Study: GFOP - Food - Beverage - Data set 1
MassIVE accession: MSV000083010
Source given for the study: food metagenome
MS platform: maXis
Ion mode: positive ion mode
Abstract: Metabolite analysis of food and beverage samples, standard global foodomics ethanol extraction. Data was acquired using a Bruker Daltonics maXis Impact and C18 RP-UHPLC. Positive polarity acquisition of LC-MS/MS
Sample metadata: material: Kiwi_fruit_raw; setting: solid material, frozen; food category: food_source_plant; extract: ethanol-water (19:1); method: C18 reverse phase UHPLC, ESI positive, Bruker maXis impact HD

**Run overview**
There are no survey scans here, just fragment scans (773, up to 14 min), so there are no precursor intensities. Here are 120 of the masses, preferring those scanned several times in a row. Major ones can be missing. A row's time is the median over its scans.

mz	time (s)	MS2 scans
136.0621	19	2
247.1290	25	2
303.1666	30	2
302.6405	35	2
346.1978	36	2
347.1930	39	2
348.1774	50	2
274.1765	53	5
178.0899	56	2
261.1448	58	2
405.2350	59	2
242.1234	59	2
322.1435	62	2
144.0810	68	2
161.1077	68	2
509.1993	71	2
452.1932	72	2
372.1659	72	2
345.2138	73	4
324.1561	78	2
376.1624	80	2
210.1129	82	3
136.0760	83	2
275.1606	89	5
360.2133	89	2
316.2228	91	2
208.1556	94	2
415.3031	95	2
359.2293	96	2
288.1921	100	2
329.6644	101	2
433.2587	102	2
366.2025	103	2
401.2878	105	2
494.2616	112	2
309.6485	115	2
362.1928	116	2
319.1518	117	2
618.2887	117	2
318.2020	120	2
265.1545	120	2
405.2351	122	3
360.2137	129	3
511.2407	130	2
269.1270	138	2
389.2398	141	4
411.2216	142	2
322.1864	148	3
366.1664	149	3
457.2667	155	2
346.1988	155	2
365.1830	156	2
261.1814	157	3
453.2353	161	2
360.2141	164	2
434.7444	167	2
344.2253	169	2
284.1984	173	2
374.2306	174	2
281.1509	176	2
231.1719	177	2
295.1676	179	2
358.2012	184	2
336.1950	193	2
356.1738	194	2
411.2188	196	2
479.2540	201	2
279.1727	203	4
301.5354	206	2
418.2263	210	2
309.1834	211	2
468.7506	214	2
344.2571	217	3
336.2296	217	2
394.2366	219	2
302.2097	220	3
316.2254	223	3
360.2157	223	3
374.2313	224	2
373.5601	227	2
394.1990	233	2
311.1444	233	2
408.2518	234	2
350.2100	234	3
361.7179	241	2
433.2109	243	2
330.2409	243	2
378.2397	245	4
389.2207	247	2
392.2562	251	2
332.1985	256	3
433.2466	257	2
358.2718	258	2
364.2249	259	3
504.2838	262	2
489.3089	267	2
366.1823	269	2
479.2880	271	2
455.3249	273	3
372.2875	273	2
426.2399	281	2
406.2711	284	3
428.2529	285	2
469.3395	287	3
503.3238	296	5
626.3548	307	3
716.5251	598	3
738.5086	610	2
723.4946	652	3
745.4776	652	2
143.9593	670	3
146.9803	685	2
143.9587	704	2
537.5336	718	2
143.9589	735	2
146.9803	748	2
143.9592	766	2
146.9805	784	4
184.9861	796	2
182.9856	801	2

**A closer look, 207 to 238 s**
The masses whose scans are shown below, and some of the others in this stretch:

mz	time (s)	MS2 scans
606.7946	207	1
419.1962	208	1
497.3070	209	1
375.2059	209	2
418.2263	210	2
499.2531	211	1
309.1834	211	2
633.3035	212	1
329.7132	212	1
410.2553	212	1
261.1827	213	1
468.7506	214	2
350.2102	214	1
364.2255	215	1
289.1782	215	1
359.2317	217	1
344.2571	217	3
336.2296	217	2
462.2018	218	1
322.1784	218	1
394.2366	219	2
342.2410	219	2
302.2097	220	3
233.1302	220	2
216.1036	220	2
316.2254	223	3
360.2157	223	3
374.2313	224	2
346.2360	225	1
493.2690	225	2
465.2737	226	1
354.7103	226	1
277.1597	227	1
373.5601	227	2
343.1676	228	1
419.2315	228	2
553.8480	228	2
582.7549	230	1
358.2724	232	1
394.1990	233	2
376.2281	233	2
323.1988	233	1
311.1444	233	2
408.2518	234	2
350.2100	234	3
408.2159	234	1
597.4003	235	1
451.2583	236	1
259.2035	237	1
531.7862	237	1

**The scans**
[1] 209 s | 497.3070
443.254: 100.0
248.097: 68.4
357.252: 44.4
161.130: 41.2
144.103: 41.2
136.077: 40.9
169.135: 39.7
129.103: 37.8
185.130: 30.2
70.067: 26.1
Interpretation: Fragments with one fitting formula: 169.135 C9H17N2O+, 144.103 C7H14NO2+. No formula scored well. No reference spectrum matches.

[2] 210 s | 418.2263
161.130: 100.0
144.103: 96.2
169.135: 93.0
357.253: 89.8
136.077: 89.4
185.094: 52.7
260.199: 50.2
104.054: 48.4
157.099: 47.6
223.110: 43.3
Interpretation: Fragments with one fitting formula: 169.135 C9H17N2O+, 144.103 C7H14NO2+. No formula scored well. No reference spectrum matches.

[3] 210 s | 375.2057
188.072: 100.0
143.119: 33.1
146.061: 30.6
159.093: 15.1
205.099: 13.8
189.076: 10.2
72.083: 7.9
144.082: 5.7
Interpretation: Fragments: 188.072 C11H10NO2+, 143.119 C7H15N2O+. C19H27N4O4+; most likely C19H26N4O4 as [M+H]+. No structure assigned.
Candidates for C19H26N4O4 [M+H]+, with the chance of each:
- CC(C)CC(NC(=O)CN)C(=O)NC(Cc1c[nH]c2ccccc12)C(=O)O 0.07
- CCC(C)C(NC(=O)CN)C(=O)NC(Cc1c[nH]c2ccccc12)C(=O)O 0.04
- other 0.89

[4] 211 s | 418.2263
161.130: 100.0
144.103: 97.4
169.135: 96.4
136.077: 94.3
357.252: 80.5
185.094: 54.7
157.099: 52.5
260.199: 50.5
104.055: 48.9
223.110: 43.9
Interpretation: Fragments with one fitting formula: 169.135 C9H17N2O+, 144.103 C7H14NO2+. No formula scored well. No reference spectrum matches.

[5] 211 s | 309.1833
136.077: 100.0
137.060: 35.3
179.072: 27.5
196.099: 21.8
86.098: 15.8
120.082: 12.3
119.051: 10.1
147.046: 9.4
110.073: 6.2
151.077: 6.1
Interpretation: C16H25N2O4+; most likely C16H24N2O4 as [M+H]+. No structure assigned. Likely class: Carboxylic acids and derivatives.

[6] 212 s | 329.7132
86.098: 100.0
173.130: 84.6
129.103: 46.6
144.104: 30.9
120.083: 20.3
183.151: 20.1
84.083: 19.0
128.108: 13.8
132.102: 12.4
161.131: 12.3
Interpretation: Fragments with one fitting formula: 128.108 C7H14NO+. No formula scored well. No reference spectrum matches.

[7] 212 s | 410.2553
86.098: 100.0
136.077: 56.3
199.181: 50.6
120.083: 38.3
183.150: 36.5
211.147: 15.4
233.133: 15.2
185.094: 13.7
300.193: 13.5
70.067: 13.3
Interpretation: No formula scored well. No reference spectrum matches.

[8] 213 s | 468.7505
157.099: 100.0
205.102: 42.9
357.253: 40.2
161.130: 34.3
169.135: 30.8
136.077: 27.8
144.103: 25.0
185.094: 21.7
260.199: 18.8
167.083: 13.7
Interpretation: Fragments with one fitting formula: 169.135 C9H17N2O+, 144.103 C7H14NO2+. No formula scored well. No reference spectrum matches.

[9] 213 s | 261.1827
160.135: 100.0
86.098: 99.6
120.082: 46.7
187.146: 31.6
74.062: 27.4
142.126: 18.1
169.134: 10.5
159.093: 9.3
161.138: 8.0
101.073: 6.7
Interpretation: Fragment formulas: 187.146 C9H19N2O2+, 160.135 C8H18NO2+. C12H25N2O4+; most likely C12H24N2O4 as [M+H]+. No structure assigned. Likely class: Carboxylic acids and derivatives.
Candidates for C12H24N2O4 [M+H]+, with the chance of each:
- CCOC(=O)C(NC(=O)C(N)C(C)O)C(C)CC (in silico) 0.19
- other 0.81

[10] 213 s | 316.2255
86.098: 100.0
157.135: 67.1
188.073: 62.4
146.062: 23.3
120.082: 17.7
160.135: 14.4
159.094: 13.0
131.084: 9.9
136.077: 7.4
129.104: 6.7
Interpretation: Best ion formula, uncertain: C15H30N3O4+. A better scan would help confirm this. Some main peaks are unassigned, so the spectrum may be mixed.

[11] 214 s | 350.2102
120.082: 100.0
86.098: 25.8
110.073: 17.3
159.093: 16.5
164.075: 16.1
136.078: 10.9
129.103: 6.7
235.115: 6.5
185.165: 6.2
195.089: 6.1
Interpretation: No formula scored well. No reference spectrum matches.

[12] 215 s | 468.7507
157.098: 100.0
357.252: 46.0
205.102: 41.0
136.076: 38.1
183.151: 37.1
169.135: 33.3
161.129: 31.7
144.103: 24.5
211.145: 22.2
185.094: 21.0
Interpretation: Fragments with one fitting formula: 169.135 C9H17N2O+, 144.103 C7H14NO2+. No formula scored well. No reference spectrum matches.

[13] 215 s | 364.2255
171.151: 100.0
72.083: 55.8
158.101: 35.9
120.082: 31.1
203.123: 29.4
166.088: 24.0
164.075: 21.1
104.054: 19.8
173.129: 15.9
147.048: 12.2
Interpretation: Assigned product ions: 173.129 C8H17N2O2+, 171.151 C9H19N2O+, 166.088 C9H12NO2+. C19H30N3O4+; most likely C19H29N3O4 as [M+H]+. No structure assigned. Likely class: Polypeptides.
Candidates for C19H29N3O4 [M+H]+, with the chance of each:
- Val-Val-Phe, CC(C)C(N)C(=O)NC(C(=O)NC(Cc1ccccc1)C(=O)O)C(C)C 0.29
- other 0.71

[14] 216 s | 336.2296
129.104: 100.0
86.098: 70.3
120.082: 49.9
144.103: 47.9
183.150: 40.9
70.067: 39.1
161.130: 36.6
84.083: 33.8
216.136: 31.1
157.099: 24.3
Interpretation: Fragments with one fitting formula: 144.103 C7H14NO2+. No formula scored well. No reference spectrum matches.

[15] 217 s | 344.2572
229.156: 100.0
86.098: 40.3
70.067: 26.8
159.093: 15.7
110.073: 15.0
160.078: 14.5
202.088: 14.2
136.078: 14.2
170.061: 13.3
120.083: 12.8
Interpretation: C17H34N3O4+; most likely C17H33N3O4 as [M+H]+. No structure assigned. A better scan would help confirm this.

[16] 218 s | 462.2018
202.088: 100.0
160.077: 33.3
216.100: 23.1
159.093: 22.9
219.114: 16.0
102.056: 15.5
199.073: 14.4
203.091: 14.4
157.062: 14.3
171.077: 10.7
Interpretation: No formula scored well. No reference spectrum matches.

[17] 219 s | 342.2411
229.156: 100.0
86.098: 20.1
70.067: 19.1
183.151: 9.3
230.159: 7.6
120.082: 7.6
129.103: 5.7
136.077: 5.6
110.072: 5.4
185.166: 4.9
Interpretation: Level 3: C17H31N3O4 | [M+H]+ | diprotin A or isomer | CCC(C)C(N)C(=O)N1CCCC1C(=O)NC(C(=O)O)C(C)CC

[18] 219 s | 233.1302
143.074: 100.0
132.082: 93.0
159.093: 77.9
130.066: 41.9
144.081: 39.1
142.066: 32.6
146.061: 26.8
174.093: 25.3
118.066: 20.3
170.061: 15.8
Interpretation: The precursor loses C3H6O2 (methyl acetate or propionic acid) to 159.093. Diagnostic: 159.093 tryptophan immonium, 130.066 indolylmethyl (quinolinium). Tryptophan ethyl ester, C13H16N2O2, [M+H]+, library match (level 2). SMILES CCOC(=O)C(N)Cc1c[nH]c2ccccc12 Isomers are not excluded. Belongs to Organic acids and derivatives / Carboxylic acids and derivatives.

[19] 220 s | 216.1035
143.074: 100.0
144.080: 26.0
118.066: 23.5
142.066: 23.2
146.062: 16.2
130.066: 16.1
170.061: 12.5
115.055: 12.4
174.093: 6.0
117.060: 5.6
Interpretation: Appears at about the same time as scan 18, and the two masses fit one molecule, C13H16N2O2, as [M+H]+ there and [M+H-NH3]+ here. That would make the ion C13H14NO2+.

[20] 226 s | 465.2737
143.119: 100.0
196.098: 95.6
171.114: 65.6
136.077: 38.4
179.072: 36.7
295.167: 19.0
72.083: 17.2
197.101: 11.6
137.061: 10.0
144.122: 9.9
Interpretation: Fragments with one fitting formula: 143.119 C7H15N2O+, 137.061 C8H9O2+. No formula scored well. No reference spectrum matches.

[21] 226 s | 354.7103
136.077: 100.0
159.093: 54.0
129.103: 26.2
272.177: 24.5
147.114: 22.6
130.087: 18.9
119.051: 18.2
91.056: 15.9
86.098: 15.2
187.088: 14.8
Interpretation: Fragments with one fitting formula: 130.087 C6H12NO2+, 91.056 C7H7+. No formula scored well. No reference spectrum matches.

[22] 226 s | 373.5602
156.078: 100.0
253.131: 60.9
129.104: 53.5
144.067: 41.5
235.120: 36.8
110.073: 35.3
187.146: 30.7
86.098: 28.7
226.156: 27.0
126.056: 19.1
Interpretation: Fragments with one fitting formula: 144.067 C6H10NO3+, 126.056 C6H8NO2+. No formula scored well. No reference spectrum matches.

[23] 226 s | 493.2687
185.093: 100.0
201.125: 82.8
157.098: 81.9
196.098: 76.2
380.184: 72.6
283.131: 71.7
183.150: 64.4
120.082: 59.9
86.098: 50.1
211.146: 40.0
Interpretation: Fragments with one fitting formula: 86.098 C5H12N+. No formula scored well. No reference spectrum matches.

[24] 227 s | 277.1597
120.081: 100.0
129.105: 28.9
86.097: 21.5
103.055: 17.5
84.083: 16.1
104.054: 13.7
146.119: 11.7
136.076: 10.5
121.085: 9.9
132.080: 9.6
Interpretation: Fragments with one fitting formula: 146.119 C7H16NO2+, 103.055 C8H7+, 86.097 C5H12N+. No formula scored well. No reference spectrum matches.

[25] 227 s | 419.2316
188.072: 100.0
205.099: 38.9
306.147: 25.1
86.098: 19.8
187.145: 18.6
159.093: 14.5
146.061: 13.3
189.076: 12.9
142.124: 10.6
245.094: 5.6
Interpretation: Fragments: 306.147 C15H20N3O4+, 205.099 C11H13N2O2+, 188.072 C11H10NO2+, 187.145 C9H19N2O2+, 159.093 C10H11N2+, 146.061 C9H8NO+. [M+H]+ of C21H30N4O5; a weak lead is CCC(C)C(N)C(=O)NC(C(=O)NC(Cc1c[nH]c2ccccc12)C(=O)O)C(C)O or something close to it. Likely class: Polypeptides.
Candidates for C21H30N4O5 [M+H]+, with the chance of each:
- CCC(C)C(N)C(=O)NC(C(=O)NC(Cc1c[nH]c2ccccc12)C(=O)O)C(C)O 0.33
- CCC(C)C(NC(=O)C(N)C(C)O)C(=O)NC(Cc1c[nH]c2ccccc12)C(=O)O 0.03
- other 0.64

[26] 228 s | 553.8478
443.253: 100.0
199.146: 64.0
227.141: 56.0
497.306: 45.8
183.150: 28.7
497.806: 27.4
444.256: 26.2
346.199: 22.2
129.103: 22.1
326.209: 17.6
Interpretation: No formula scored well. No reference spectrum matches.

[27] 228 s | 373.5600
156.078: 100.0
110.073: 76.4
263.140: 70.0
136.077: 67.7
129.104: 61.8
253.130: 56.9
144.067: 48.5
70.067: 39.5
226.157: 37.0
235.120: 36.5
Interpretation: No formula scored well. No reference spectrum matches.

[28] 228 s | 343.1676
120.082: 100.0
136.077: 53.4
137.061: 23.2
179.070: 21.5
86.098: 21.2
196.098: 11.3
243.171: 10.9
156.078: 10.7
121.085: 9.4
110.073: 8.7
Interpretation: Assigned ions: 196.098 C10H14NO3+, 179.070 C10H11O3+, 86.098 C5H12N+. C19H23N2O4+; most likely C19H22N2O4 as [M+H]+. No structure assigned. Likely class: Carboxylic acids and derivatives.
Candidates for C19H22N2O4 [M+H]+, with the chance of each:
- COC(=O)C(Cc1ccc(O)cc1)NC(=O)C(N)Cc1ccccc1 (in silico) 0.19
- other 0.81

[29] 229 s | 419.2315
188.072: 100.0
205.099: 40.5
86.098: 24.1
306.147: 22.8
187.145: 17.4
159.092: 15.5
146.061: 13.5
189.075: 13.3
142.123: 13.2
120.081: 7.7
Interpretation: Fragments: 306.147 C15H20N3O4+, 205.099 C11H13N2O2+, 188.072 C11H10NO2+. [M+H]+ of C21H30N4O5; a weak lead is CCC(C)C(N)C(=O)NC(C(=O)NC(Cc1c[nH]c2ccccc12)C(=O)O)C(C)O or something close to it.

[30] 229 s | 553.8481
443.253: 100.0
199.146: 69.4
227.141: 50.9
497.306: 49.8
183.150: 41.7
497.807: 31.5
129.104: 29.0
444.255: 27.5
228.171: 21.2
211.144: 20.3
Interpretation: No formula scored well. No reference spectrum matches.

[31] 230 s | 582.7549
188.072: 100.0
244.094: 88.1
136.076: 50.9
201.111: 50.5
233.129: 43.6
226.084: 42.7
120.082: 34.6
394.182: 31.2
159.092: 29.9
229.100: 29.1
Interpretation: Fragments with one fitting formula: 159.092 C10H11N2+. No formula scored well. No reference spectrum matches.

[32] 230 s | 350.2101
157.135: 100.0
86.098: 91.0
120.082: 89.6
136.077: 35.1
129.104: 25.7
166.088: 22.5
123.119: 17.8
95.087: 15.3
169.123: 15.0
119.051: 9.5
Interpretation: C18H28N3O4+; most likely C18H27N3O4 as [M+H]+. No structure assigned. A better scan would help confirm this.

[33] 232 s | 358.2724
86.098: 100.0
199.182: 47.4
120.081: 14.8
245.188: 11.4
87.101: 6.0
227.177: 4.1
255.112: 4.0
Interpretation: The ion is C18H36N3O4+. A better scan would help confirm this. Some main peaks are unassigned, so the spectrum may be mixed.

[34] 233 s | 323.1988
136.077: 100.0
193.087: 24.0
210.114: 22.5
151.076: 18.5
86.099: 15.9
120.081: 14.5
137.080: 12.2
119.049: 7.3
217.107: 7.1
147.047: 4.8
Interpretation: Assigned ions: 210.114 C11H16NO3+, 193.087 C11H13O3+, 151.076 C9H11O2+. C17H27N2O4+; most likely C17H26N2O4 as [M+H]+. No structure assigned.
Candidates for C17H26N2O4 [M+H]+, with the chance of each:
- CCOC(=O)C(Cc1ccc(O)cc1)NC(=O)C(N)CC(C)C (in silico) 0.16
- other 0.84

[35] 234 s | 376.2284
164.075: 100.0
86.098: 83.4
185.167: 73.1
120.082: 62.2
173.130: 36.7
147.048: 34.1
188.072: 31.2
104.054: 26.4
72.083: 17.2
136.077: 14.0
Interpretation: Assigned ions: 188.072 C11H10NO2+, 185.167 C10H21N2O+, 173.130 C8H17N2O2+, 164.075 C6H14NO2S+, 147.048 C6H11O2S+. C17H34N3O4S+; most likely C17H33N3O4S as [M+H]+. No structure assigned.

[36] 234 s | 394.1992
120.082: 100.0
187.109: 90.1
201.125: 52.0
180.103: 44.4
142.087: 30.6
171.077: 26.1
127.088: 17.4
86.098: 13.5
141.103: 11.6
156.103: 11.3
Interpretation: Fragments: 201.125 C9H17N2O3+, 187.109 C8H15N2O3+, 180.103 C10H14NO2+. Best ion formula, uncertain: C19H28N3O6+.
Candidates for C19H27N3O6 [M+H]+, with the chance of each:
- COC(=O)C(Cc1ccccc1)NC(=O)C(NC(=O)C(N)CC(=O)O)C(C)C 0.15
- Asp-Leu-Phe, CC(C)CC(NC(=O)C(N)CC(=O)O)C(=O)NC(Cc1ccccc1)C(=O)O 0.06
- Asp-Ile-Phe, CCC(C)C(NC(=O)C(N)CC(=O)O)C(=O)NC(Cc1ccccc1)C(=O)O 0.04
- other 0.75

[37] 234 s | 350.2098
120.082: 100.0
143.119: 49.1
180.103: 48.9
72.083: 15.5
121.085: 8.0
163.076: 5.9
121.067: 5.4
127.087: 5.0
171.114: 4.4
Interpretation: Fragment formulas: 180.103 C10H14NO2+, 163.076 C10H11O2+, 143.119 C7H15N2O+, 127.087 C6H11N2O+. C18H28N3O4+; most likely C18H27N3O4 as [M+H]+. No structure assigned.
Candidates for C18H27N3O4 [M+H]+, with the chance of each:
- COC(=O)C(Cc1ccccc1)NC(=O)C(NC(=O)C(C)N)C(C)C (in silico) 0.14
- other 0.86

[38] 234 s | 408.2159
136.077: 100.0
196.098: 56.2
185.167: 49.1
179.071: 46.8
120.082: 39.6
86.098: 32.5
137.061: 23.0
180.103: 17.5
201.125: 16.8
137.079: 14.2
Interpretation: Best ion formula, uncertain: C20H30N3O6+. A better scan would help confirm this.

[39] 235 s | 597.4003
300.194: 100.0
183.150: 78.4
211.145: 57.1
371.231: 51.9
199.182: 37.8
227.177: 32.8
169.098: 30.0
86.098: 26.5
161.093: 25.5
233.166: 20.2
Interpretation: No formula scored well. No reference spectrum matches.

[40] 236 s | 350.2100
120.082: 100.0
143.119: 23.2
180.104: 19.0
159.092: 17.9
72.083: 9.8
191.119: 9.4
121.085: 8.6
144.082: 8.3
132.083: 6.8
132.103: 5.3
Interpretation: Fragments: 180.104 C10H14NO2+, 159.092 C10H11N2+, 143.119 C7H15N2O+. C18H28N3O4+; most likely C18H27N3O4 as [M+H]+. No structure assigned.

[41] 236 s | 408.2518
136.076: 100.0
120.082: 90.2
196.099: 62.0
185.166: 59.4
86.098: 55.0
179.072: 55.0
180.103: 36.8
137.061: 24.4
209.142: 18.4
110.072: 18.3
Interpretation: Assigned ions: 196.099 C10H14NO3+, 185.166 C10H21N2O+, 179.072 C10H11O3+. C21H34N3O5+; most likely C21H33N3O5 as [M+H]+. No structure assigned. Likely class: Polypeptides.

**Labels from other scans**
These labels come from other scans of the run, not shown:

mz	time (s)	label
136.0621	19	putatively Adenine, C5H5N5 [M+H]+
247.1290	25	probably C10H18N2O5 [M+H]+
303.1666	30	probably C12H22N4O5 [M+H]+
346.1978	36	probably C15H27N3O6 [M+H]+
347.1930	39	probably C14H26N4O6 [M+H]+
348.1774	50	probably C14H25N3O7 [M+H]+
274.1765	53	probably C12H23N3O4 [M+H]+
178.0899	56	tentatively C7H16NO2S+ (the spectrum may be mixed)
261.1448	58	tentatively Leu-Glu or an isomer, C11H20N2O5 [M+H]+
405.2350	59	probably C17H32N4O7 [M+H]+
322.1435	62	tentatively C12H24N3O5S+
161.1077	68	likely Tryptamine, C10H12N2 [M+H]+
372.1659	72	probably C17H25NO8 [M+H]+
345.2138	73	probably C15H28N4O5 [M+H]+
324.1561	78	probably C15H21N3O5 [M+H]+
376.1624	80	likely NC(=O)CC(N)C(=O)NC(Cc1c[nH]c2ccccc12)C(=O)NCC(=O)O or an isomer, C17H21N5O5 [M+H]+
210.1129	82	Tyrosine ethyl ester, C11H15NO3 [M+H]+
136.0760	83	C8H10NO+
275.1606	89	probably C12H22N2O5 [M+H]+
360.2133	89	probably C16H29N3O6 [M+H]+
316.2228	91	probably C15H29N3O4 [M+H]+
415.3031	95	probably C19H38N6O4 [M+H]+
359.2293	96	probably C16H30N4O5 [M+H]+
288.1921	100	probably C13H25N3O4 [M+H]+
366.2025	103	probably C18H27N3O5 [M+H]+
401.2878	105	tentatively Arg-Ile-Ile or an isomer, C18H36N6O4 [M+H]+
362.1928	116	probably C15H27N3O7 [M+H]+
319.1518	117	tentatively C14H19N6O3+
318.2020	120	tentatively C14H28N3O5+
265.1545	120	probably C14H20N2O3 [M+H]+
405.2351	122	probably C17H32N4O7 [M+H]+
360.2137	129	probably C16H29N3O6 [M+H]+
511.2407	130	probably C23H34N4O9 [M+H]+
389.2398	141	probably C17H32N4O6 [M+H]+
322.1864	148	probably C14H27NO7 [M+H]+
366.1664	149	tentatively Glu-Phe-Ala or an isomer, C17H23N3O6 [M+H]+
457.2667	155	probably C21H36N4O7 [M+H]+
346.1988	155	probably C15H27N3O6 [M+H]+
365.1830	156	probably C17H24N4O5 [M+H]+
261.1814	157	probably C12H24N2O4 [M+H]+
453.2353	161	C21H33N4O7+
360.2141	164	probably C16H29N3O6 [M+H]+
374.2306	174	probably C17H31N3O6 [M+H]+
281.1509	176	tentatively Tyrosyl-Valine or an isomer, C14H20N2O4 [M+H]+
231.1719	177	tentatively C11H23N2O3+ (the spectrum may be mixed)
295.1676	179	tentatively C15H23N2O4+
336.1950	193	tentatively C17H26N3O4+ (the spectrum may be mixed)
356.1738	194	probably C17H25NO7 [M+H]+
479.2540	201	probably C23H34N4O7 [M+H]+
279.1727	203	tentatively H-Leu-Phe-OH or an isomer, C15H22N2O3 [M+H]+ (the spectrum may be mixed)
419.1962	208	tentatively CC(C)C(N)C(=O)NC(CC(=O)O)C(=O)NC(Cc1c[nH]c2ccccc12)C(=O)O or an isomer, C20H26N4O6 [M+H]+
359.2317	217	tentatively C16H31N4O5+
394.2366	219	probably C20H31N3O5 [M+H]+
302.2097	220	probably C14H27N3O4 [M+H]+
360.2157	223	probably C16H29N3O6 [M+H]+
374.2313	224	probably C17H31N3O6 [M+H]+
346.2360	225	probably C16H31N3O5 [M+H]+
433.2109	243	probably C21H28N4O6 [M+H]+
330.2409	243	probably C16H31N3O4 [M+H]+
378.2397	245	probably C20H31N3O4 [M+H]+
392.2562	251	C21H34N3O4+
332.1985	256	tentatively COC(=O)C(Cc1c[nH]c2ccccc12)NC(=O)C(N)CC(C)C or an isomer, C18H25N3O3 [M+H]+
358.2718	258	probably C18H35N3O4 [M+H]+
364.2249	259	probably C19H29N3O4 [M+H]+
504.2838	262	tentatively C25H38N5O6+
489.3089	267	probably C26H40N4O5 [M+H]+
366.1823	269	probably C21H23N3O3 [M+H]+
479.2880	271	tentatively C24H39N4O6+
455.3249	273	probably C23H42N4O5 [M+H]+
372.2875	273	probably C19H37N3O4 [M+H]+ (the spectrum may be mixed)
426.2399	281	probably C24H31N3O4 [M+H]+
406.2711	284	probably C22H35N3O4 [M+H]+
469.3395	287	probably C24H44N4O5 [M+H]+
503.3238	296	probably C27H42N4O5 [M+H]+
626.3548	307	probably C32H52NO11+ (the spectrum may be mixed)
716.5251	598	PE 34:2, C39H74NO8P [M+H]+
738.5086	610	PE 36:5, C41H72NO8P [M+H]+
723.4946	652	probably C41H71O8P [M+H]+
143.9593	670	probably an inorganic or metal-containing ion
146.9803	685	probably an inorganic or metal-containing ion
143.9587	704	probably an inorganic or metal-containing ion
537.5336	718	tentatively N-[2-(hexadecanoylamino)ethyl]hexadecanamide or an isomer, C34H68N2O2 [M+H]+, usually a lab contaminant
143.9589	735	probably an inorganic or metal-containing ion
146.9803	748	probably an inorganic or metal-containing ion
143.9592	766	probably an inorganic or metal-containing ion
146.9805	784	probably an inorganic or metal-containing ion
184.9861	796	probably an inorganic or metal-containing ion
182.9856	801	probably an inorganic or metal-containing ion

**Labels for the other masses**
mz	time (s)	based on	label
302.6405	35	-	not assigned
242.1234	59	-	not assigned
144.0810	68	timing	probably [M+H-NH3]+ of the molecule that gives 161.1077 (likely Tryptamine)
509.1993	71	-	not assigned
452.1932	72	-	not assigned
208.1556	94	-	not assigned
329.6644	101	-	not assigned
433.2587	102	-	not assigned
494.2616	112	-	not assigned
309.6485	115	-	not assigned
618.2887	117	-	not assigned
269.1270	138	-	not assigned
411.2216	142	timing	probably [M+Na]+ of the molecule that gives 389.2398 (C17H32N4O6)
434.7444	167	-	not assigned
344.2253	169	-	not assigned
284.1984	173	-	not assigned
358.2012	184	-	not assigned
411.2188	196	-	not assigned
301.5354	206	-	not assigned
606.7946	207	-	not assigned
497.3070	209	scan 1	not assigned
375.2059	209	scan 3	probably C19H26N4O4 [M+H]+
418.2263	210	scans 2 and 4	not assigned
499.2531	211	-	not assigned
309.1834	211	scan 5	probably C16H24N2O4 [M+H]+
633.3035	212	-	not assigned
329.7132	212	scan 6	not assigned
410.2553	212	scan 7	not assigned
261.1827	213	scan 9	probably C12H24N2O4 [M+H]+
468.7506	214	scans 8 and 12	not assigned
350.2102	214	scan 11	not assigned
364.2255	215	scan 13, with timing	probably C19H29N3O4 [M+H]+, though it may just be [M+Na]+ of the molecule that gives 342.2410 (tentatively diprotin A or an isomer)
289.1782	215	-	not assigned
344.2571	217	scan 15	probably C17H33N3O4 [M+H]+
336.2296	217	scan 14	not assigned
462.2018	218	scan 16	not assigned
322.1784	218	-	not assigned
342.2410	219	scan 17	tentatively diprotin A or an isomer, C17H31N3O4 [M+H]+
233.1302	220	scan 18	putatively Tryptophan ethyl ester, C13H16N2O2 [M+H]+
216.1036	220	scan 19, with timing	probably [M+H-NH3]+ of the molecule that gives 233.1302 (putatively Tryptophan ethyl ester)
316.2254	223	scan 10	tentatively C15H30N3O4+ (the spectrum may be mixed)
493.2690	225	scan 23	not assigned
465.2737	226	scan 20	not assigned
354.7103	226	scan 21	not assigned
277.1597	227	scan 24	not assigned
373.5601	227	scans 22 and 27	not assigned
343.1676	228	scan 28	probably C19H22N2O4 [M+H]+
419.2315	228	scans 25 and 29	tentatively CCC(C)C(N)C(=O)NC(C(=O)NC(Cc1c[nH]c2ccccc12)C(=O)O)C(C)O or an isomer, C21H30N4O5 [M+H]+
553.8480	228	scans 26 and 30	not assigned
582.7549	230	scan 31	not assigned
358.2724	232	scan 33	probably C18H36N3O4+ (the spectrum may be mixed)
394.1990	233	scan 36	tentatively C19H28N3O6+
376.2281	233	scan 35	probably C17H33N3O4S [M+H]+
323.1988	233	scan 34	probably C17H26N2O4 [M+H]+
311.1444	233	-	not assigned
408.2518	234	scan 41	probably C21H33N3O5 [M+H]+
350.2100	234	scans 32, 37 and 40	probably C18H27N3O4 [M+H]+
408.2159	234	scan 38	tentatively C20H30N3O6+
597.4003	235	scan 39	not assigned
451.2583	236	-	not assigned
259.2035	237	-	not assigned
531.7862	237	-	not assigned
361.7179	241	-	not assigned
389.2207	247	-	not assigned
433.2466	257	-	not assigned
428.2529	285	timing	probably [M+Na]+ of the molecule that gives 406.2711 (C22H35N3O4)
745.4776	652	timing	probably [M+Na]+ of the molecule that gives 723.4946 (C41H71O8P)

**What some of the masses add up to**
- At 68 s, 2 masses probably come from one molecule, likely Tryptamine (C10H12N2): 161.1077 [M+H]+ and 144.0810 [M+H-NH3]+.
- At 141 s, 2 masses probably come from one molecule, C17H32N4O6: 389.2398 [M+H]+ and 411.2216 [M+Na]+.
- At 220 s, 2 masses probably come from one molecule, putatively Tryptophan ethyl ester (C13H16N2O2): 233.1302 [M+H]+ and 216.1036 [M+H-NH3]+.
- At 284 s, 2 masses probably come from one molecule, C22H35N3O4: 406.2711 [M+H]+ and 428.2529 [M+Na]+.
- At 652 s, 2 masses probably come from one molecule, C41H71O8P: 723.4946 [M+H]+ and 745.4776 [M+Na]+.